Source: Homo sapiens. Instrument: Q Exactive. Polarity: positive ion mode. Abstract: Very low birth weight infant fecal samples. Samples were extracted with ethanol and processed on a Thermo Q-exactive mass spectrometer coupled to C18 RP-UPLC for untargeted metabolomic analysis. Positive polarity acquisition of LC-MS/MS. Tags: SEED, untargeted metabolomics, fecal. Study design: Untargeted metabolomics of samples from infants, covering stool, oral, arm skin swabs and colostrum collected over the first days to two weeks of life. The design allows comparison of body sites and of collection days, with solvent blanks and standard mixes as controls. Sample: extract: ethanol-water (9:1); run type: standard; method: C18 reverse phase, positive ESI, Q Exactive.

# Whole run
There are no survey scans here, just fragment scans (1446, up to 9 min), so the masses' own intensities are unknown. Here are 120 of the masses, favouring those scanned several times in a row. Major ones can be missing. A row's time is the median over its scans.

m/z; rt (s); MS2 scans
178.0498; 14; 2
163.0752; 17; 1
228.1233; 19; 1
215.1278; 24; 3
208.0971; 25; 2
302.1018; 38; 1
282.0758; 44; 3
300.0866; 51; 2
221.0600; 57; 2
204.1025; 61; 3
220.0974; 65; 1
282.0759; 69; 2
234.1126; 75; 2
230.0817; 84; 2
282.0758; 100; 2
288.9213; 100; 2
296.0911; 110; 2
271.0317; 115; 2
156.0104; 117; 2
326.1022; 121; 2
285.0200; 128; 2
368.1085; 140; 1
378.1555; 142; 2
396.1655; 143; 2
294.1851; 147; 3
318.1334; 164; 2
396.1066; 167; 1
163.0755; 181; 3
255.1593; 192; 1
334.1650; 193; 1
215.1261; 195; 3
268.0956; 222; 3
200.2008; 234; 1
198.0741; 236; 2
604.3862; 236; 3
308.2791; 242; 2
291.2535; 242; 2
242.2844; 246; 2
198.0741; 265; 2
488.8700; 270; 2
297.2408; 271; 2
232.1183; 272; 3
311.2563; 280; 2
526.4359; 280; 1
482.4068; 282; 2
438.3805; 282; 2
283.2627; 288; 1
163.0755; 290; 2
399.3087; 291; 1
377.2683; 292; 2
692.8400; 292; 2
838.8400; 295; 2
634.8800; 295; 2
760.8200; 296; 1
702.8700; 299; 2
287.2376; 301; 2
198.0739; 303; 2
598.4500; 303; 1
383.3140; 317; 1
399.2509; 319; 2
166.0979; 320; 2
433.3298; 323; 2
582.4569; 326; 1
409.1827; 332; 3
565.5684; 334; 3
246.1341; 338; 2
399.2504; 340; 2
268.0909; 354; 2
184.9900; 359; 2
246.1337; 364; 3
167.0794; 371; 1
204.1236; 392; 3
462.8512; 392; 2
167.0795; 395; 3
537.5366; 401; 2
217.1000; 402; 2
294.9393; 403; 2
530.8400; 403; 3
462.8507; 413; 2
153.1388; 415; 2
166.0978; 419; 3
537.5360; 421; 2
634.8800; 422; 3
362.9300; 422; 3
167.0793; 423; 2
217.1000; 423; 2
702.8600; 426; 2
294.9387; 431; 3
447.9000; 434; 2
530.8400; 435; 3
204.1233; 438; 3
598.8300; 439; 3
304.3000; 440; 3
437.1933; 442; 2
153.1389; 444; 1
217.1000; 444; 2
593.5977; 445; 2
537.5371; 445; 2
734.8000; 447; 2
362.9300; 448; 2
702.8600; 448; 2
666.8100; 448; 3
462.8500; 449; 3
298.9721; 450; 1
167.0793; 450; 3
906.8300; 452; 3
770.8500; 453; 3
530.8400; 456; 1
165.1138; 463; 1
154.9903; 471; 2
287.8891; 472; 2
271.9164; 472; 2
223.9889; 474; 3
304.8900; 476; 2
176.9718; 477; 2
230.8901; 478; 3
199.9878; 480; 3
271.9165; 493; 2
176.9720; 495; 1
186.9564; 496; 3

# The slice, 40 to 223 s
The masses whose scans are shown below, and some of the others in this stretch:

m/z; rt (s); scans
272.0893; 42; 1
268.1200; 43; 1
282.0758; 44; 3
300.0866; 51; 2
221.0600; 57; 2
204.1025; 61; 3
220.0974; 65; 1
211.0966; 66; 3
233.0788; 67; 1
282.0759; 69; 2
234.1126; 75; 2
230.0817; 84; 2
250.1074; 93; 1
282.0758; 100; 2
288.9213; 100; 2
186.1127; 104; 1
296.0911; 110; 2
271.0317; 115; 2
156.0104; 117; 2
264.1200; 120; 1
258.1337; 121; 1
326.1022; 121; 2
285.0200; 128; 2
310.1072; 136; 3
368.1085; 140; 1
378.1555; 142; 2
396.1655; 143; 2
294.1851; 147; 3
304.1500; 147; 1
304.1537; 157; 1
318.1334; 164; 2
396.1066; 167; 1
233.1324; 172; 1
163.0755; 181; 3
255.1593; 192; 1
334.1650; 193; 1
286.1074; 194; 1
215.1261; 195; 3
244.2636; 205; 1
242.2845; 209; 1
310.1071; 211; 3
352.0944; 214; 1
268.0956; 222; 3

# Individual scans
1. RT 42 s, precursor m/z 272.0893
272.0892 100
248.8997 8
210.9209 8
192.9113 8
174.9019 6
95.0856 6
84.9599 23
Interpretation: Ion formula probably C13H15NNaO4+. This ion alone may not settle the call.

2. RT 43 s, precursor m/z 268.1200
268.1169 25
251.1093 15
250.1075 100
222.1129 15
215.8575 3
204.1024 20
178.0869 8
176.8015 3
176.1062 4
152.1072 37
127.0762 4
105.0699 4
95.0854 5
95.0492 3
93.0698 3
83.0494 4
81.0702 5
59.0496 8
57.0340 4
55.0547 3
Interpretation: C13H18NO5+; most likely C13H17NO5 as [M+H]+. No structure assigned.
Fragment ions:
  268.1169: C13H18NO5+ precursor
  250.1075: C13H16NO4+ loss of H2O
  222.1129: C12H16NO3+ loss of CH2O2
  204.1024: C12H14NO2+ loss of CH2O2 + H2O
  178.0869: C10H12NO2+ loss of C3H6O3
  152.1072: C9H14NO+
  127.0762: C7H11O2+
  95.0854: C7H11+
  81.0702: C6H9+
  59.0496: C3H7O+
  57.0340: C3H5O+

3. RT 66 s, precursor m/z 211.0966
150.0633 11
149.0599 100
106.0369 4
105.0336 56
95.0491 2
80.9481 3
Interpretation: [M+H]+ of C11H14O4; a weak lead is 2-(2-Hydroxyethoxy)ethyl benzoate, O=C(OCCOCCO)c1ccccc1 or something close to it. Class: Benzene and substituted derivatives.
Fragment ions:
  149.0599: C9H9O2+ loss of C2H6O2
  105.0336: C7H5O+
Ranked candidates for C11H14O4 [M+H]+:
  44% 2-(2-Hydroxyethoxy)ethyl benzoate, O=C(OCCOCCO)c1ccccc1
  56% something else

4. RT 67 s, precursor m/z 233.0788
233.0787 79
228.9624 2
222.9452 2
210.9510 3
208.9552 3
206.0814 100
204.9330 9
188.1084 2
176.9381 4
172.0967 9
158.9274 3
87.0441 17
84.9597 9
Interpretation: Ion formula probably C11H14NaO4+. A better scan would help confirm this.

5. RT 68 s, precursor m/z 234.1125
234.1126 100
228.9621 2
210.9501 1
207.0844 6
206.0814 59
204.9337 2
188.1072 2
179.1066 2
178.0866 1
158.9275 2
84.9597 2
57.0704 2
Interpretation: Ion formula probably C13H16NO3+.
Fragment ions:
  234.1126: C13H16NO3+ precursor
  206.0814: C11H12NO3+ loss of C2H4

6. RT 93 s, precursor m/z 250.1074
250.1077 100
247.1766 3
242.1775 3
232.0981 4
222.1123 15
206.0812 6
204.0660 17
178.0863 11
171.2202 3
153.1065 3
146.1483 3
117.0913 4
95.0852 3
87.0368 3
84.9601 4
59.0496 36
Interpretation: C13H16NO4+; most likely C13H15NO4 as [M+H]+. No structure assigned.
Fragment ions:
  250.1077: C13H16NO4+ precursor
  232.0981: C13H14NO3+ loss of H2O
  222.1123: C12H16NO3+ loss of CO
  206.0812: C11H12NO3+ loss of C2H4O
  204.0660: C11H10NO3+ loss of C2H6O
  178.0863: C10H12NO2+ loss of C3H4O2
  95.0852: C7H11+
  59.0496: C3H7O+

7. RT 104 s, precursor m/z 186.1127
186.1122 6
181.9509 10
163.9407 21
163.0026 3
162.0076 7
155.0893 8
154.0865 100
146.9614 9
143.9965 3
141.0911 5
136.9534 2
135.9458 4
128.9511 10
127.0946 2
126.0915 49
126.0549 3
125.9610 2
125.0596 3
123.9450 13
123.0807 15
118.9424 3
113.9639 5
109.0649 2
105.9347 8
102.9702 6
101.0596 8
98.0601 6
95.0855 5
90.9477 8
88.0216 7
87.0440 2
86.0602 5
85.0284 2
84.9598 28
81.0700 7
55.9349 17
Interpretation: C9H16NO3+; most likely C9H15NO3 as [M+H]+. No structure assigned.
Fragment ions:
  186.1122: C9H16NO3+ precursor
  154.0865: C8H12NO2+ loss of CH4O
  141.0911: C8H13O2+ loss of CH3NO
  126.0915: C7H12NO+ loss of C2H4O2
  123.0807: C8H11O+ loss of CH5NO2
  101.0596: C5H9O2+ loss of C4H7NO
  98.0601: C5H8NO+ loss of C4H8O2
  95.0855: C7H11+ loss of C2H5NO3
  86.0602: C4H8NO+
  81.0700: C6H9+
Ranked candidates for C9H15NO3 [M+H]+:
  24% methyl 4-(2-oxopyrrolidin-1-yl)butanoate, COC(=O)CCCN1CCCC1=O
  76% something else

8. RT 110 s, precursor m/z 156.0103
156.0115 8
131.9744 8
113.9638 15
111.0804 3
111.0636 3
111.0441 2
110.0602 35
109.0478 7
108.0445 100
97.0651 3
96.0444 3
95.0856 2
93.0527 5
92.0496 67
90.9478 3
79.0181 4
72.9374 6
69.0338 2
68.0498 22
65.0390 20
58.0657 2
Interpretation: C6H7NO3S, seen as [M+H-H2O]+; assigned to Sulfanilic acid, Nc1ccc(S(=O)(=O)O)cc1. Class: Benzene and substituted derivatives.
Fragment ions:
  156.0115: C6H6NO2S+ precursor
  113.9638: C3NO2S+ loss of C3H6
  108.0445: C6H6NO+ loss of OS
  92.0496: C6H6N+ from *c1ccc(N)cc1
  68.0498: C4H6N+ loss of C2O2S
  65.0390: C5H5+ loss of CHNO2S
Ranked candidates for C6H7NO3S [M+H-H2O]+:
  96% Sulfanilic acid, Nc1ccc(S(=O)(=O)O)cc1
  4% something else

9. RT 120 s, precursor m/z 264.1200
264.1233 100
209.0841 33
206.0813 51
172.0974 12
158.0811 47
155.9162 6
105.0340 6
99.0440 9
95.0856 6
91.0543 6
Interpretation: Low-mass fragments fit 95.0856 C7H11+, 91.0543 C7H7+.

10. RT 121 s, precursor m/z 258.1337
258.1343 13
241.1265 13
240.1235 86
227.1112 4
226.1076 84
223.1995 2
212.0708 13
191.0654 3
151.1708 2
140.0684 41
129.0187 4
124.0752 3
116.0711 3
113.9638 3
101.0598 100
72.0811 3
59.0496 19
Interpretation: Ion formula probably C12H20NO5+.
Fragment ions:
  258.1343: C12H20NO5+ precursor
  240.1235: C12H18NO4+ loss of H2O
  226.1076: C11H16NO4+ loss of CH4O
  129.0187: C5H5O4+
  101.0598: C5H9O2+
  59.0496: C3H7O+
Ranked candidates for C12H19NO5 [M+H]+:
  6% COC(=O)CCCN(C)C(=O)C(C)=C(C)C(=O)O
  4% COC(=O)C1CCCN1C(=O)C(C)C(C)C(=O)O
  3% COC(=O)CCCNC(=O)C1C(C(=O)O)C1(C)C
  87% something else

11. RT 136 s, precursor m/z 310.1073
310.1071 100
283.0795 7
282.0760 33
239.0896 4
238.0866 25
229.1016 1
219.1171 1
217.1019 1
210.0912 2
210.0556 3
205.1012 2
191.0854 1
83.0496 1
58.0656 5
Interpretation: Ion formula probably C18H16NO4+.
Fragment ions:
  310.1071: C18H16NO4+ precursor
  282.0760: C16H12NO4+ loss of C2H4
  238.0866: C15H12NO2+ loss of C3H4O2
  210.0912: C14H12NO+
  210.0556: C13H8NO2+
  205.1012: C16H13+
  191.0854: C15H11+
  58.0656: C3H8N+

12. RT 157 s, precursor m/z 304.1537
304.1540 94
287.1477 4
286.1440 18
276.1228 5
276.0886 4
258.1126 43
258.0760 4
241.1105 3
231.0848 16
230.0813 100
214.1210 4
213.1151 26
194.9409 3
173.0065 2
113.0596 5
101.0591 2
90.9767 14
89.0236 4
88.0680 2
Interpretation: C17H22NO4+; most likely C17H21NO4 as [M+H]+. No structure assigned.
Fragment ions:
  304.1540: C17H22NO4+ precursor
  286.1440: C17H20NO3+ loss of H2O
  276.1228: C15H18NO4+ loss of C2H4
  258.1126: C15H16NO3+ loss of C2H6O
  230.0813: C13H12NO3+ loss of C4H10O
  213.1151: C14H15NO+•
  113.0596: C6H9O2+

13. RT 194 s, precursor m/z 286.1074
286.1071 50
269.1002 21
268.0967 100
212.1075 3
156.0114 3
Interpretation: Ion formula C16H16NO4+; adduct and structure open. Class: Coumarins and derivatives.
Fragment ions:
  286.1071: C16H16NO4+ precursor
  268.0967: C16H14NO3+ loss of H2O

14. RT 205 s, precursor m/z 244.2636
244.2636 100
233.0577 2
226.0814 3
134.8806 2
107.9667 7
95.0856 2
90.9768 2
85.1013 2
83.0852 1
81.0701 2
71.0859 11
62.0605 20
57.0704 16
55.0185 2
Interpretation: C15H34NO+; most likely C15H33NO as [M+H]+. No structure assigned.
Fragment ions:
  244.2636: C15H34NO+ precursor
  95.0856: C7H11+
  85.1013: C6H13+
  83.0852: C6H11+
  81.0701: C6H9+
  71.0859: C5H11+
  62.0605: C2H8NO+
  57.0704: C4H9+
Ranked candidates for C15H33NO [M+H]+:
  15% 2-(tridecan-2-ylamino)ethanol, CCCCCCCCCCCC(C)NCCO
  85% something else

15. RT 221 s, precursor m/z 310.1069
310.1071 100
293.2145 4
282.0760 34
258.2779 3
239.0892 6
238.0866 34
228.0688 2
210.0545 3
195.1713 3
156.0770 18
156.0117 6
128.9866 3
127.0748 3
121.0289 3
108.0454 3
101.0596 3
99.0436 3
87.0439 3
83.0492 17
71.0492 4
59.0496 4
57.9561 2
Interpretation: Ion formula probably C18H16NO4+.
Fragment ions:
  310.1071: C18H16NO4+ precursor
  282.0760: C16H12NO4+ loss of C2H4
  238.0866: C15H12NO2+ loss of C3H4O2
  210.0545: C13H8NO2+
  121.0289: C7H5O2+
  108.0454: C6H6NO+
  101.0596: C5H9O2+
  99.0436: C5H7O2+
  87.0439: C4H7O2+
  83.0492: C5H7O+
  71.0492: C4H7O+
  59.0496: C3H7O+
Ranked candidates for C18H15NO4 [M+H]+:
  7% ethyl 4-(1,3-dioxo-4H-isoquinolin-2-yl)benzoate, CCOC(=O)c1ccc(N2C(=O)Cc3ccccc3C2=O)cc1
  3% ethyl 4-[(2-oxochromen-4-yl)amino]benzoate, CCOC(=O)c1ccc(Nc2cc(=O)oc3ccccc23)cc1
  90% something else

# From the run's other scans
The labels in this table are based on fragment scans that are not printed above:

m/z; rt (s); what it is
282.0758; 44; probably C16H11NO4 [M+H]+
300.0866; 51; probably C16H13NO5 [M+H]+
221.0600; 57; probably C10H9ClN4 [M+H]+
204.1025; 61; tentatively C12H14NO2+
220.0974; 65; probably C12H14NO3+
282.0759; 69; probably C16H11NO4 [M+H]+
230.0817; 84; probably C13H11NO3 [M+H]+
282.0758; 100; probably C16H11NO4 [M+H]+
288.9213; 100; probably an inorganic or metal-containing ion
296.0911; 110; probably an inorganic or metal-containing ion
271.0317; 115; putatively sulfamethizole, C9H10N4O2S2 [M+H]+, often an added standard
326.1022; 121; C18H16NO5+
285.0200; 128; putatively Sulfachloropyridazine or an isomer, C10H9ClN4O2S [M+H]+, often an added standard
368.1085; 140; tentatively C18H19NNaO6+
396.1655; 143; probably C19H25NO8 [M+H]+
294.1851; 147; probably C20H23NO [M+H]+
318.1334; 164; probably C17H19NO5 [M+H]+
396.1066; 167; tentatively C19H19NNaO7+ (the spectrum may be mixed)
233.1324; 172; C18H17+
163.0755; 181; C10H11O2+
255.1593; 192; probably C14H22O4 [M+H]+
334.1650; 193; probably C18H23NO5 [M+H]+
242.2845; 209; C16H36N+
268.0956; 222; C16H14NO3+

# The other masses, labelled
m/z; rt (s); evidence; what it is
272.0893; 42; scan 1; tentatively C13H15NNaO4+
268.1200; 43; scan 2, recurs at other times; probably C13H17NO5 [M+H]+ (perhaps background, or a peak's tail)
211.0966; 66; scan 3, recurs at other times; tentatively 2-(2-Hydroxyethoxy)ethyl benzoate or an isomer, C11H14O4 [M+H]+, usually a lab contaminant (perhaps background, or a peak's tail)
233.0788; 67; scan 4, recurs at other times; tentatively C11H14NaO4+ (perhaps background, or a peak's tail)
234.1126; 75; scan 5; tentatively C13H16NO3+
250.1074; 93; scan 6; probably C13H15NO4 [M+H]+
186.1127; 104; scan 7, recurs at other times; probably C9H15NO3 [M+H]+ (perhaps background, or a peak's tail)
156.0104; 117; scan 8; Sulfanilic acid, C6H7NO3S [M+H-H2O]+, usually a lab contaminant
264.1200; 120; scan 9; unassigned
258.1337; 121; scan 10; tentatively C12H20NO5+
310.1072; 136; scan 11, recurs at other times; tentatively C18H16NO4+ (perhaps background, or a peak's tail)
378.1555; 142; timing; probably [M+H-H2O]+ of the molecule that gives 396.1655 (C19H25NO8)
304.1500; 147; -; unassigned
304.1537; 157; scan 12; probably C17H21NO4 [M+H]+
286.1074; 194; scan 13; C16H16NO4+
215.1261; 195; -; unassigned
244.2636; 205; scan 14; probably C15H33NO [M+H]+
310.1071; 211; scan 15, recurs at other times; tentatively C18H16NO4+ (perhaps background, or a peak's tail)
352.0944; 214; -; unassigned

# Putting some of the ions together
- At 143 s, 2 masses probably come from one molecule, C19H25NO8: 396.1655 [M+H]+ and 378.1555 [M+H-H2O]+.